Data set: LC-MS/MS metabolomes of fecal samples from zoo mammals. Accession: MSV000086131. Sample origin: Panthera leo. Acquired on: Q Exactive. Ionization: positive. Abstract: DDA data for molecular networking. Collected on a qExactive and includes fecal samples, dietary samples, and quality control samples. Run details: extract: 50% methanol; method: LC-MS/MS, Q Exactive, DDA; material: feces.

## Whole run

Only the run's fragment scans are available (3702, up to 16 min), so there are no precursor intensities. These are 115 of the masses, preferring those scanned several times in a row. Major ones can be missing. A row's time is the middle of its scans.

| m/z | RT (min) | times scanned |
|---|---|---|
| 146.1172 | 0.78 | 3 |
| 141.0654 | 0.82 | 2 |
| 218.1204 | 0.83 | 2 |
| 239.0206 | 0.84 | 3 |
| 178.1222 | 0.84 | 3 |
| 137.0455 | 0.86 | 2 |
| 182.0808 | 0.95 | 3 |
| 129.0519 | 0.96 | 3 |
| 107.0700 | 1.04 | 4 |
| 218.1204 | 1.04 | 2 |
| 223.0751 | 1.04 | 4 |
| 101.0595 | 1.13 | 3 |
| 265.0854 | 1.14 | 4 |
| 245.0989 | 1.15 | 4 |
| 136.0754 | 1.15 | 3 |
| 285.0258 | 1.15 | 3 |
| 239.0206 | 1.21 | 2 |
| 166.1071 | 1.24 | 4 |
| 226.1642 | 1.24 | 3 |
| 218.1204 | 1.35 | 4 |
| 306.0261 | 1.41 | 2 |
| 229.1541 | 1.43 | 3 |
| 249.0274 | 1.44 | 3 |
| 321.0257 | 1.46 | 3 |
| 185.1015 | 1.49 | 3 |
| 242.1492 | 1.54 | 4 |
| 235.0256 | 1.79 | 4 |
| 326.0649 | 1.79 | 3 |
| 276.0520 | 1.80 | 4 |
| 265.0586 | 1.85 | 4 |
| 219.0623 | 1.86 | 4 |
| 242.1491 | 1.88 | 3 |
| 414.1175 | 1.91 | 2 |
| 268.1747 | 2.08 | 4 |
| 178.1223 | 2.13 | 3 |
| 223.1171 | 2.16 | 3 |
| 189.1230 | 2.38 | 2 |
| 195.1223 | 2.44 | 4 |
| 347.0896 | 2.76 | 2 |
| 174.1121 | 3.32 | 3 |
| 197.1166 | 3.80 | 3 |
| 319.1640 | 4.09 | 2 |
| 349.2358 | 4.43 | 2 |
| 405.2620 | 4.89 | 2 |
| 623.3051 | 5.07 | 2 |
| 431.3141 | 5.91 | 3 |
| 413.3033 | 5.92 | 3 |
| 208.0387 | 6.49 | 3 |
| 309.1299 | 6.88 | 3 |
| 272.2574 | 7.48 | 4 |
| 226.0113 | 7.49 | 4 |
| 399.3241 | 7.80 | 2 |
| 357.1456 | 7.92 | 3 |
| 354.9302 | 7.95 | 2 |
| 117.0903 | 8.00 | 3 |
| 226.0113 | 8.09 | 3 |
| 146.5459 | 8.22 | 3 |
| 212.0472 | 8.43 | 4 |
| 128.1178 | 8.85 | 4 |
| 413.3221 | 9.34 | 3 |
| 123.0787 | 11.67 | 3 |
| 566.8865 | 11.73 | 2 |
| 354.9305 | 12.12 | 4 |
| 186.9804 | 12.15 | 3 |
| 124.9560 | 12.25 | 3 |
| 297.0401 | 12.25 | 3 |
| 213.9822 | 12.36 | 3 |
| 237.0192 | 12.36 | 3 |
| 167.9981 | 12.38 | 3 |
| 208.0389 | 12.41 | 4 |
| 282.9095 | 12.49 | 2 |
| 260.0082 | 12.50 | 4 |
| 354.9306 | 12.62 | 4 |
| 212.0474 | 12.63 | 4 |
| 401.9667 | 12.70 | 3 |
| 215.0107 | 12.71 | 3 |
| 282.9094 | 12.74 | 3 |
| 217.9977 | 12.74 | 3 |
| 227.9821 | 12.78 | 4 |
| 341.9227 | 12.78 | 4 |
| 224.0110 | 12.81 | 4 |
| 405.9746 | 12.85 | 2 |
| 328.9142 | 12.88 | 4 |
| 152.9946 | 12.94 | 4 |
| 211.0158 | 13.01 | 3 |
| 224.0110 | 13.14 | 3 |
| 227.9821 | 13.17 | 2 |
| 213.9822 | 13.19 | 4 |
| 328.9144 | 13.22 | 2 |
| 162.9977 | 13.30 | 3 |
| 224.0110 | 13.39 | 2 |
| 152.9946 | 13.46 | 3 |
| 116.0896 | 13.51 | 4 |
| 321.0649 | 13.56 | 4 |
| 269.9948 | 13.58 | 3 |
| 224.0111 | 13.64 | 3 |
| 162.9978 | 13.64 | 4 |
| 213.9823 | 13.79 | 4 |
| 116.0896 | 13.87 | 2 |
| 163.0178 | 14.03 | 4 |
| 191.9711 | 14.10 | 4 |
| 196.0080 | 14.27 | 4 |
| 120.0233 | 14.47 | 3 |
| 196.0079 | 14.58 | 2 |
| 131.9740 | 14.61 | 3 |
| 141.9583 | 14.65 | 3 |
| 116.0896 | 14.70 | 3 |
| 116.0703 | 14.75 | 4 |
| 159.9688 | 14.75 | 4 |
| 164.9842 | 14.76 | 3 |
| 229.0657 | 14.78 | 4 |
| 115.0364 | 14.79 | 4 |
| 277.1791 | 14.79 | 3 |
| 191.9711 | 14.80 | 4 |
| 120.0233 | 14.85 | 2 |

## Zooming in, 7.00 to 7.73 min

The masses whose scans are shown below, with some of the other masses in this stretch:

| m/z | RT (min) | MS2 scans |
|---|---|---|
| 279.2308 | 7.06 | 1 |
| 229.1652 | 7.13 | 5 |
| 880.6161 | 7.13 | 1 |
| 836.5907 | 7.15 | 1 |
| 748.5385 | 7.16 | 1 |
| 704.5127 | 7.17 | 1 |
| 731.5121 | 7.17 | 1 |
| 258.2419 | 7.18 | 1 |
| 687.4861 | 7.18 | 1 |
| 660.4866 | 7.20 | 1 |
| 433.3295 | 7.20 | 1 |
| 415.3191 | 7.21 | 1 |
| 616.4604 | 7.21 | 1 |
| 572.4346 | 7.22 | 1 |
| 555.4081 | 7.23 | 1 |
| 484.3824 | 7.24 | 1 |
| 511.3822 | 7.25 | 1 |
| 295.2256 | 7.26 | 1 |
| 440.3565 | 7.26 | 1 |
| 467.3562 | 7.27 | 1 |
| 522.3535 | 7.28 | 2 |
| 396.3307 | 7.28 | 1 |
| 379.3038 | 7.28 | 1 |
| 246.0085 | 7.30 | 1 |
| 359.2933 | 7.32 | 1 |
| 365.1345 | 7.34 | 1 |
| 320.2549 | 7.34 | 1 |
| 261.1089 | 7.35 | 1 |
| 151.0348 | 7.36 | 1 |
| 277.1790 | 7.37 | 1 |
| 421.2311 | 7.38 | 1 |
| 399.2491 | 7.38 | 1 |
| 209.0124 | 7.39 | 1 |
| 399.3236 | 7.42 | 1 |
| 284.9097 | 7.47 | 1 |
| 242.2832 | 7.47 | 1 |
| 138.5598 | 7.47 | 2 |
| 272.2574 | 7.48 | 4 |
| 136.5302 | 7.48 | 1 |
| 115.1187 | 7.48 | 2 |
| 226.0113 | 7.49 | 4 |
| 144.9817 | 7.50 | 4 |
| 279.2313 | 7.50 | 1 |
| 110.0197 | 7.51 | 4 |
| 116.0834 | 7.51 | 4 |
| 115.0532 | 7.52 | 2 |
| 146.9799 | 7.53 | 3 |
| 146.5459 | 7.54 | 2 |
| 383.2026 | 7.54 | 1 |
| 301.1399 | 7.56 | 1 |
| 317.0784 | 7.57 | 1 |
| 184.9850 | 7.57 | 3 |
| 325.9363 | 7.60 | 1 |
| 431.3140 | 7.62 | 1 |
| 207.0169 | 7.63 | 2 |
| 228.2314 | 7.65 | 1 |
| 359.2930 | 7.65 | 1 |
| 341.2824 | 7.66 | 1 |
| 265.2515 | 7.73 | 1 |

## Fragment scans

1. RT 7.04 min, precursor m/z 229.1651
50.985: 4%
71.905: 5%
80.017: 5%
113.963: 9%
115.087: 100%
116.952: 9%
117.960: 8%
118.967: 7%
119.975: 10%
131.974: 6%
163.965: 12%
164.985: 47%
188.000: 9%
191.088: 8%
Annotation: The ion is C10H21N4O2+. Confidence 0.99.
Peak formulas, by exact mass:
- m/z 115.087 C5H11N2O+

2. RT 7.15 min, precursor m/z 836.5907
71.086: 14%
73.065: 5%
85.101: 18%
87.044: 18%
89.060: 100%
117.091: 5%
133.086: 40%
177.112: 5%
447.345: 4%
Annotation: Likely formula C40H82O16 ([M+NH4]+, ion C40H86NO16+). Confidence 0.90.
Ranked candidates for C40H82O16 [M+NH4]+:
- 48% CCCCCCCCCCOCCOCCOCCOCCOCCOCCOCCOCCOCCOCCOCCOCCOCCOCCOCCO
- 52% none of these
Peak formulas, by exact mass:
- m/z 177.112 C8H17O4+
- m/z 133.086 C6H13O3+
- m/z 117.091 C6H13O2+
- m/z 89.060 C4H9O2+
- m/z 87.044 C4H7O2+
- m/z 85.101 C6H13+
- m/z 73.065 C4H9O+
- m/z 71.086 C5H11+

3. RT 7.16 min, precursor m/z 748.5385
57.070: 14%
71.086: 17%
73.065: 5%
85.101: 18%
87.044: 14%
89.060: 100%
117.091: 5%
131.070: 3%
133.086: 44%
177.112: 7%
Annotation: Tentatively CCCCCCCCCCOCCOCCOCCOCCOCCOCCOCCOCCOCCOCCOCCOCCOCCO or a related isomer (C36H74O14, [M+NH4]+). Confidence 0.61.
Peak formulas, by exact mass:
- m/z 177.112 C8H17O4+
- m/z 133.086 C6H13O3+
- m/z 117.091 C6H13O2+
- m/z 89.060 C4H9O2+
- m/z 87.044 C4H7O2+
- m/z 85.101 C6H13+
- m/z 73.065 C4H9O+
- m/z 71.086 C5H11+
- m/z 57.070 C4H9+

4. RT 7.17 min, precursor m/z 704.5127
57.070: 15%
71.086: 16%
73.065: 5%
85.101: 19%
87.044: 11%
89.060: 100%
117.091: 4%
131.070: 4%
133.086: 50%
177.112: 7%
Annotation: Tentatively CCCCCCCCCCOCCOCCOCCOCCOCCOCCOCCOCCOCCOCCOCCOCCO or a related isomer (C34H70O13, [M+NH4]+). Confidence 0.58.
Peak formulas, by exact mass:
- m/z 177.112 C8H17O4+
- m/z 133.086 C6H13O3+
- m/z 117.091 C6H13O2+
- m/z 89.060 C4H9O2+
- m/z 87.044 C4H7O2+
- m/z 85.101 C6H13+
- m/z 73.065 C4H9O+
- m/z 71.086 C5H11+
- m/z 57.070 C4H9+

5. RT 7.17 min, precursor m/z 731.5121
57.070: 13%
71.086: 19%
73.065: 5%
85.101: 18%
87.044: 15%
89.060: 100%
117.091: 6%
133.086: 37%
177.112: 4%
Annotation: Elutes with scan 3, and the two masses fit one molecule, C36H74O14, as [M+NH4]+ there and [M+H]+ here. The ion is then C36H75O14+.
Peak formulas, by exact mass:
- m/z 133.086 C6H13O3+
- m/z 117.091 C6H13O2+
- m/z 89.060 C4H9O2+
- m/z 87.044 C4H7O2+
- m/z 85.101 C6H13+
- m/z 73.065 C4H9O+
- m/z 71.086 C5H11+
- m/z 57.070 C4H9+

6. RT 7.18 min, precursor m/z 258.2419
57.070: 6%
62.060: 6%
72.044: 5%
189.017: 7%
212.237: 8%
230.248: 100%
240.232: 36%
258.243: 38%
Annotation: Likely formula C15H31NO2 ([M+H]+, ion C15H32NO2+). Confidence 0.92. Class: Carboxylic acids and derivatives.
Ranked candidates for C15H31NO2 [M+H]+:
- 20% CCCCCCCCCCCCN(C=O)CCO (in silico)
- 80% none of these
Peak formulas, by exact mass:
- m/z 258.243 C15H32NO2+ precursor
- m/z 240.232 C15H30NO+ (loss of H2O)
- m/z 230.248 C14H32NO+ (loss of CO)
- m/z 212.237 C14H30N+ (loss of CH2O2)
- m/z 72.044 C3H6NO+
- m/z 62.060 C2H8NO+
- m/z 57.070 C4H9+

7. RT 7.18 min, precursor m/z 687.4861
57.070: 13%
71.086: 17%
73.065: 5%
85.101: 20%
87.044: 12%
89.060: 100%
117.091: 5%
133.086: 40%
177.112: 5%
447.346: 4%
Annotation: Comes out with scan 4, and the two masses fit one molecule, C34H70O13, as [M+NH4]+ there and [M+H]+ here. The ion is then C34H71O13+.
Ranked candidates for C34H70O13 [M+H]+:
- 48% CCCCCCCCCCOCCOCCOCCOCCOCCOCCOCCOCCOCCOCCOCCOCCO
- 52% none of these
Peak formulas, by exact mass:
- m/z 177.112 C8H17O4+
- m/z 133.086 C6H13O3+
- m/z 117.091 C6H13O2+
- m/z 89.060 C4H9O2+
- m/z 87.044 C4H7O2+
- m/z 85.101 C6H13+
- m/z 73.065 C4H9O+
- m/z 71.086 C5H11+
- m/z 57.070 C4H9+

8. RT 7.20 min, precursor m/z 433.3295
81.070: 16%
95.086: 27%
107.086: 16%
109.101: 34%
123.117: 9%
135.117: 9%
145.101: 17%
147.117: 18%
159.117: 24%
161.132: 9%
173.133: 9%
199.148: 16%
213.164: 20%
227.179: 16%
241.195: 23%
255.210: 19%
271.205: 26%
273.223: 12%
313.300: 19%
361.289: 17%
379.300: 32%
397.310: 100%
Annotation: The ion is C27H45O4+. Confidence 1.00. Class: Steroids and steroid derivatives.
Peak formulas, by exact mass:
- m/z 397.310 C27H41O2+ (loss of 2 H2O)
- m/z 379.300 C27H39O+ (loss of 3 H2O)
- m/z 361.289 C27H37+
- m/z 271.205 C19H27O+
- m/z 255.210 C19H27+
- m/z 241.195 C18H25+
- m/z 227.179 C17H23+
- m/z 213.164 C16H21+
- m/z 199.148 C15H19+
- m/z 173.133 C13H17+
- m/z 161.132 C12H17+
- m/z 159.117 C12H15+
- m/z 147.117 C11H15+
- m/z 145.101 C11H13+
- m/z 135.117 C10H15+
- m/z 123.117 C9H15+
- m/z 109.101 C8H13+
- m/z 107.086 C8H11+
- m/z 95.086 C7H11+
- m/z 81.070 C6H9+

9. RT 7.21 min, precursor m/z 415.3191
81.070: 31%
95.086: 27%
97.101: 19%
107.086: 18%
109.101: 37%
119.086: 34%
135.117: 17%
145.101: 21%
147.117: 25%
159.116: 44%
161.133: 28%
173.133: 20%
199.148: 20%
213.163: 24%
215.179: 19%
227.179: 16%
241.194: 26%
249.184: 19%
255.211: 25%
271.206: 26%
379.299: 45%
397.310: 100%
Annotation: The ion is C27H43O3+. Confidence 1.00.
Peak formulas, by exact mass:
- m/z 397.310 C27H41O2+ (loss of H2O)
- m/z 379.299 C27H39O+ (loss of 2 H2O)
- m/z 271.206 C19H27O+
- m/z 255.211 C19H27+
- m/z 249.184 C16H25O2+
- m/z 241.194 C18H25+
- m/z 227.179 C17H23+
- m/z 215.179 C16H23+
- m/z 213.163 C16H21+
- m/z 199.148 C15H19+
- m/z 173.133 C13H17+
- m/z 161.133 C12H17+
- m/z 159.116 C12H15+
- m/z 147.117 C11H15+
- m/z 145.101 C11H13+
- m/z 135.117 C10H15+
- m/z 119.086 C9H11+
- m/z 109.101 C8H13+
- m/z 107.086 C8H11+
- m/z 97.101 C7H13+
- m/z 95.086 C7H11+
- m/z 81.070 C6H9+

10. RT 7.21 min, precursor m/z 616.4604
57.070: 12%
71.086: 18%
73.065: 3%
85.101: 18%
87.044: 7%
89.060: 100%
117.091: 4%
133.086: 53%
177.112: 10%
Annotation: Likely formula C30H62O11 ([M+NH4]+, ion C30H66NO11+). Confidence 0.99.
Ranked candidates for C30H62O11 [M+NH4]+:
- 46% CCCCCCCCCCOCCOCCOCCOCCOCCOCCOCCOCCOCCOCCO
- 54% none of these
Peak formulas, by exact mass:
- m/z 177.112 C8H17O4+
- m/z 133.086 C6H13O3+
- m/z 117.091 C6H13O2+
- m/z 89.060 C4H9O2+
- m/z 87.044 C4H7O2+
- m/z 85.101 C6H13+
- m/z 71.086 C5H11+
- m/z 57.070 C4H9+

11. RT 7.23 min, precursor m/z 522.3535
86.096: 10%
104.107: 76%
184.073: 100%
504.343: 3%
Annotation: LPC 18:1, C26H52NO7P, [M+H]+; lysophosphatidylcholine by its class-specific fragments.
Peak formulas, by exact mass:
- m/z 184.073 C5H15NO4P+
- m/z 104.107 C5H14NO+
- m/z 86.096 C5H12N+

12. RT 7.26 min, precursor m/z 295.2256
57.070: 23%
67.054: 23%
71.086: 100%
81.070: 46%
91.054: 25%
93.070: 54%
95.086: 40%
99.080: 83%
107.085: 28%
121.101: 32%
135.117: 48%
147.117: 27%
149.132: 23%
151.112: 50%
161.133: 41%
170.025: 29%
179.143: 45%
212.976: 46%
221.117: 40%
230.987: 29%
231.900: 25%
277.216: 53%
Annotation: The ion is C18H31O3+. Confidence 1.00.
Peak formulas, by exact mass:
- m/z 277.216 C18H29O2+ (loss of H2O)
- m/z 179.143 C12H19O+
- m/z 161.133 C12H17+
- m/z 151.112 C10H15O+
- m/z 149.132 C11H17+
- m/z 147.117 C11H15+
- m/z 135.117 C10H15+
- m/z 121.101 C9H13+
- m/z 107.085 C8H11+
- m/z 99.080 C6H11O+
- m/z 95.086 C7H11+
- m/z 93.070 C7H9+
- m/z 91.054 C7H7+
- m/z 81.070 C6H9+
- m/z 71.086 C5H11+
- m/z 67.054 C5H7+
- m/z 57.070 C4H9+

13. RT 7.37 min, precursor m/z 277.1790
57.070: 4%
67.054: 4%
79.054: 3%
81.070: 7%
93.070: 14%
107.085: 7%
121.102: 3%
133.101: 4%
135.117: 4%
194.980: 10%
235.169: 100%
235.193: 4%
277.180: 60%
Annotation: The ion is C17H25O3+. Confidence 1.00.
Peak formulas, by exact mass:
- m/z 277.180 C17H25O3+ precursor
- m/z 235.169 C15H23O2+ (loss of C2H2O)
- m/z 135.117 C10H15+
- m/z 133.101 C10H13+
- m/z 107.085 C8H11+
- m/z 93.070 C7H9+
- m/z 81.070 C6H9+

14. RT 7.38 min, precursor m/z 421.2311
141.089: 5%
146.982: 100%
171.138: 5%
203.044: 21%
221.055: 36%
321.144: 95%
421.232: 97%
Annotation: Likely formula C18H39O7P ([M+Na]+, ion C18H39NaO7P+). Confidence 1.00. Class: Organic phosphoric acids and derivatives.
Ranked candidates for C18H39O7P [M+Na]+:
- 17% Tri(butoxyethyl)phosphate, CCCCOCCOP(=O)(OCCOCCCC)OCCOCCCC
- 83% none of these
Peak formulas, by exact mass:
- m/z 421.232 C18H39NaO7P+ precursor
- m/z 321.144 C12H27NaO6P+
- m/z 221.055 C6H15NaO5P+
- m/z 203.044 C6H13NaO4P+
- m/z 171.138 C10H19O2+
- m/z 146.982 C2H5NaO4P+
- m/z 141.089 C6H14NaO2+

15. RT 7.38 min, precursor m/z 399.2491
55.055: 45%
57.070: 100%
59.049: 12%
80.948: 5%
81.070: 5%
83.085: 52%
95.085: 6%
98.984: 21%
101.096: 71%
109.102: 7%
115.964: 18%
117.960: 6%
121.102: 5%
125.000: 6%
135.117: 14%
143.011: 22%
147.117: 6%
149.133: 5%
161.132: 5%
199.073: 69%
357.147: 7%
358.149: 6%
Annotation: Elutes with scan 14, and together they fit one molecule, C18H39O7P, as [M+Na]+ there and [M+H]+ here. Tri(butoxyethyl)phosphate, C18H39O7P, [M+H]+, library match (level 2). SMILES CCCCOCCOP(=O)(OCCOCCCC)OCCOCCCC.
Peak formulas, by exact mass:
- m/z 199.073 C6H16O5P+
- m/z 143.011 C2H8O5P+
- m/z 125.000 C2H6O4P+
- m/z 101.096 C6H13O+
- m/z 98.984 H4O4P+
- m/z 83.085 C6H11+
- m/z 59.049 C3H7O+
- m/z 57.070 C4H9+
- m/z 55.055 C4H7+

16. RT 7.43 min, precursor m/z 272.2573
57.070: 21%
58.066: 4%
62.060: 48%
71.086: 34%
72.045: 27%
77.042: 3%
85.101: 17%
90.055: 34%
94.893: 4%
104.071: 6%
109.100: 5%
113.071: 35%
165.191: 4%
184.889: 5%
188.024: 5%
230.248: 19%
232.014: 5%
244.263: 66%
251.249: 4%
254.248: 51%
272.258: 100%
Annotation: Lipid: NAE 14:0 (C16H33NO2, [M+H]+).
Peak formulas, by exact mass:
- m/z 272.258 C16H34NO2+ precursor
- m/z 254.248 C16H32NO+ (loss of H2O)
- m/z 244.263 C15H34NO+ (loss of CO)
- m/z 230.248 C14H32NO+ (loss of C2H2O)
- m/z 109.100 C8H13+
- m/z 104.071 C4H10NO2+
- m/z 90.055 C3H8NO2+
- m/z 85.101 C6H13+
- m/z 72.045 C3H6NO+
- m/z 71.086 C5H11+
- m/z 62.060 C2H8NO+
- m/z 58.066 C3H8N+
- m/z 57.070 C4H9+

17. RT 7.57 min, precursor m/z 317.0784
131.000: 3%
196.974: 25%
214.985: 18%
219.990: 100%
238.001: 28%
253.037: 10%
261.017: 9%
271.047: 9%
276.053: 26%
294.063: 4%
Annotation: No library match. Candidate ion formulas, none certain: C15H14ClN4O2+, score 0.15.

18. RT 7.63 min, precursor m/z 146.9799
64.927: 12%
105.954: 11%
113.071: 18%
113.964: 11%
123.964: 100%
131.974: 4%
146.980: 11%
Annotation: Likely inorganic or metal-containing ion. Confidence 0.80.

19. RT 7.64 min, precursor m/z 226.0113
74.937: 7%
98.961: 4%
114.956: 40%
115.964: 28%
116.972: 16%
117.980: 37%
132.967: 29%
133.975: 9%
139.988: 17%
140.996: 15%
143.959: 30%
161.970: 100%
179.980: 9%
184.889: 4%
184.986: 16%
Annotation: Likely inorganic or metal-containing ion. Confidence 0.80.

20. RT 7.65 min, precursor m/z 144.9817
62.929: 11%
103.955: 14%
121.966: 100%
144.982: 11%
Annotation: Likely inorganic or metal-containing ion. Confidence 0.80.

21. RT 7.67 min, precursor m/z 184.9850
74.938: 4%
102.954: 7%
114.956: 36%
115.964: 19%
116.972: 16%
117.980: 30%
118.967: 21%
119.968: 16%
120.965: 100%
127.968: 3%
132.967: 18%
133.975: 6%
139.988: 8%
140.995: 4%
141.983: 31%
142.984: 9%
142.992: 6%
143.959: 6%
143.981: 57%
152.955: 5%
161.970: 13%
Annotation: Likely inorganic or metal-containing ion. Confidence 0.80.

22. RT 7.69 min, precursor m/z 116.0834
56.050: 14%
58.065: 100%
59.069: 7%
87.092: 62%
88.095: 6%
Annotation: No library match. Formula: undetermined. By mass alone: 58.065 C3H8N+, 56.050 C3H6N+.

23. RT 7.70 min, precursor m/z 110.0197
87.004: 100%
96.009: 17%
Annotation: Likely inorganic or metal-containing ion. Confidence 0.92.

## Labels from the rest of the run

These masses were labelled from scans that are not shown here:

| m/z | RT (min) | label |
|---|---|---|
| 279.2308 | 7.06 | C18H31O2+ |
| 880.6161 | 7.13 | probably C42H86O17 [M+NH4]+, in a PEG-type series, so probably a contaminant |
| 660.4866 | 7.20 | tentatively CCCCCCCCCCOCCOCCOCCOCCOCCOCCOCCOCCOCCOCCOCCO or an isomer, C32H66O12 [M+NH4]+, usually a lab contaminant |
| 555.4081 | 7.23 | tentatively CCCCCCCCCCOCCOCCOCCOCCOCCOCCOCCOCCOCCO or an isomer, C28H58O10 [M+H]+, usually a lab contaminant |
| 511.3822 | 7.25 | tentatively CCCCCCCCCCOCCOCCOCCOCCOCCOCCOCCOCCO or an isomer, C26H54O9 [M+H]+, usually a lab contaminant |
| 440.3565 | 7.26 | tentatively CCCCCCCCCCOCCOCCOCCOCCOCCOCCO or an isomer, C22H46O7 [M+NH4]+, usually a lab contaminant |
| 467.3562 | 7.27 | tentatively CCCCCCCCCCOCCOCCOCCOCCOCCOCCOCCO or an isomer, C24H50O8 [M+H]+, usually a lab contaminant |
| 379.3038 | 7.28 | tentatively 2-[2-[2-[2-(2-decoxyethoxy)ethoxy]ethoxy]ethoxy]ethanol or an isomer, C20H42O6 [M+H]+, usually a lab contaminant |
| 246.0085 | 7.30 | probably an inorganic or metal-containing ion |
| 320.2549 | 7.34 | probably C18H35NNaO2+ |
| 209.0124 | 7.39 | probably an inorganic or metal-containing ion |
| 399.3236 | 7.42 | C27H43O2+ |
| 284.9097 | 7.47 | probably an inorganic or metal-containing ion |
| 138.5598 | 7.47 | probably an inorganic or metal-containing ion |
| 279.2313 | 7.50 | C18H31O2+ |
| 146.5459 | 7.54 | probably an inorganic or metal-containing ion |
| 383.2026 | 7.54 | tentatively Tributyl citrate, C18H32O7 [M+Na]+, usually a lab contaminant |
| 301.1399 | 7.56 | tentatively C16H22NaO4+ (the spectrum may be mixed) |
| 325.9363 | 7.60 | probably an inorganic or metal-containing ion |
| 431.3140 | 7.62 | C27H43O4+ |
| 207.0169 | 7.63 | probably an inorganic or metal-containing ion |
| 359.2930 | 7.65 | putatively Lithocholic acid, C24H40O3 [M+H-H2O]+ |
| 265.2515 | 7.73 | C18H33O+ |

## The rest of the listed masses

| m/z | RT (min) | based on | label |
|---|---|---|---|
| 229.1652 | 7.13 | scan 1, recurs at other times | C10H21N4O2+ (perhaps background, or a peak's tail) |
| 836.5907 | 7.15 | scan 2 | probably C40H82O16 [M+NH4]+, in a PEG-type series, so probably a contaminant |
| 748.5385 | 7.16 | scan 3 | tentatively CCCCCCCCCCOCCOCCOCCOCCOCCOCCOCCOCCOCCOCCOCCOCCOCCO or an isomer, C36H74O14 [M+NH4]+, usually a lab contaminant |
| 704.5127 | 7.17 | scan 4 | tentatively CCCCCCCCCCOCCOCCOCCOCCOCCOCCOCCOCCOCCOCCOCCOCCO or an isomer, C34H70O13 [M+NH4]+, usually a lab contaminant |
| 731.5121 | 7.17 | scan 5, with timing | probably [M+H]+ of the molecule that gives 748.5385 (C36H74O14), usually a lab contaminant |
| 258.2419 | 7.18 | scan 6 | probably C15H31NO2 [M+H]+ |
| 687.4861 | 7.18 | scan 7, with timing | probably [M+H]+ of the molecule that gives 704.5127 (C34H70O13), usually a lab contaminant |
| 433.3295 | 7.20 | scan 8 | C27H45O4+ |
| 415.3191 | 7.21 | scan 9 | C27H43O3+ |
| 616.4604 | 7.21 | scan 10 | probably C30H62O11 [M+NH4]+, in a PEG-type series, so probably a contaminant |
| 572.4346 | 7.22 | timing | probably [M+NH4]+ of the molecule that gives 555.4081 (tentatively CCCCCCCCCCOCCOCCOCCOCCOCCOCCOCCOCCOCCO or an isomer), usually a lab contaminant |
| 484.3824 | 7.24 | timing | probably [M+NH4]+ of the molecule that gives 467.3562 (tentatively CCCCCCCCCCOCCOCCOCCOCCOCCOCCOCCO or an isomer), usually a lab contaminant |
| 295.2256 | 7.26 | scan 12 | C18H31O3+ |
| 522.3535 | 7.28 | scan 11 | LPC 18:1, C26H52NO7P [M+H]+ |
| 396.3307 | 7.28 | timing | probably [M+NH4]+ of the molecule that gives 379.3038 (C20H42O6), usually a lab contaminant |
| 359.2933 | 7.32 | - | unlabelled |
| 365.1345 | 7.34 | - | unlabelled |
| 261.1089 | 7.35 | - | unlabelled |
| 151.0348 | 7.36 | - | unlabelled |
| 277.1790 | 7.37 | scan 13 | C17H25O3+ |
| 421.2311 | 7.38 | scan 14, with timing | probably [M+Na]+ of the molecule that gives 399.2491 (putatively Tri(butoxyethyl)phosphate), usually a lab contaminant |
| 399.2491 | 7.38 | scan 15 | putatively Tri(butoxyethyl)phosphate, C18H39O7P [M+H]+, usually a lab contaminant |
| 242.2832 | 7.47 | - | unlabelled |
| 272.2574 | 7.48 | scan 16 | NAE 14:0, C16H33NO2 [M+H]+ |
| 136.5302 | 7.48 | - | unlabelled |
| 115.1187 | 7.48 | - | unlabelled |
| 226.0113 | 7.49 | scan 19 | probably an inorganic or metal-containing ion |
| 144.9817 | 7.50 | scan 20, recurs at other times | probably an inorganic or metal-containing ion (perhaps background, or a peak's tail) |
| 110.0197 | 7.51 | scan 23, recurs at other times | probably an inorganic or metal-containing ion (perhaps background, or a peak's tail) |
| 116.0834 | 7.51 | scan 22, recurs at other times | unlabelled (perhaps background, or a peak's tail) |
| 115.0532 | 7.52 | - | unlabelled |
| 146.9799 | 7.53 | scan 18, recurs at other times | probably an inorganic or metal-containing ion (perhaps background, or a peak's tail) |
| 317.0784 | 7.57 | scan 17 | unlabelled |
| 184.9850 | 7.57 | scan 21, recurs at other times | probably an inorganic or metal-containing ion (perhaps background, or a peak's tail) |
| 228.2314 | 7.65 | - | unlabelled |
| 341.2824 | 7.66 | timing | probably [M+H-2H2O]+ of the molecule that gives 359.2930 (putatively Lithocholic acid) |

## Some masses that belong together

- At 7.16 min, 2 masses probably come from one molecule, tentatively CCCCCCCCCCOCCOCCOCCOCCOCCOCCOCCOCCOCCOCCOCCOCCOCCO or an isomer (C36H74O14), usually a lab contaminant: 748.5385 [M+NH4]+ and 731.5121 [M+H]+.
- At 7.17 min, 2 masses probably come from one molecule, tentatively CCCCCCCCCCOCCOCCOCCOCCOCCOCCOCCOCCOCCOCCOCCOCCO or an isomer (C34H70O13), usually a lab contaminant: 704.5127 [M+NH4]+ and 687.4861 [M+H]+.
- At 7.23 min, 2 masses probably come from one molecule, tentatively CCCCCCCCCCOCCOCCOCCOCCOCCOCCOCCOCCOCCO or an isomer (C28H58O10), usually a lab contaminant: 555.4081 [M+H]+ and 572.4346 [M+NH4]+.
- At 7.27 min, 2 masses probably come from one molecule, tentatively CCCCCCCCCCOCCOCCOCCOCCOCCOCCOCCO or an isomer (C24H50O8), usually a lab contaminant: 467.3562 [M+H]+ and 484.3824 [M+NH4]+.
- At 7.28 min, 2 masses probably come from one molecule, tentatively 2-[2-[2-[2-(2-decoxyethoxy)ethoxy]ethoxy]ethoxy]ethanol or an isomer (C20H42O6), usually a lab contaminant: 379.3038 [M+H]+ and 396.3307 [M+NH4]+.
- At 7.38 min, 2 masses probably come from one molecule, putatively Tri(butoxyethyl)phosphate (C18H39O7P), usually a lab contaminant: 399.2491 [M+H]+ and 421.2311 [M+Na]+.
- At 7.65 min, 2 masses probably come from one molecule, putatively Lithocholic acid (C24H40O3): 359.2930 [M+H-H2O]+ and 341.2824 [M+H-2H2O]+.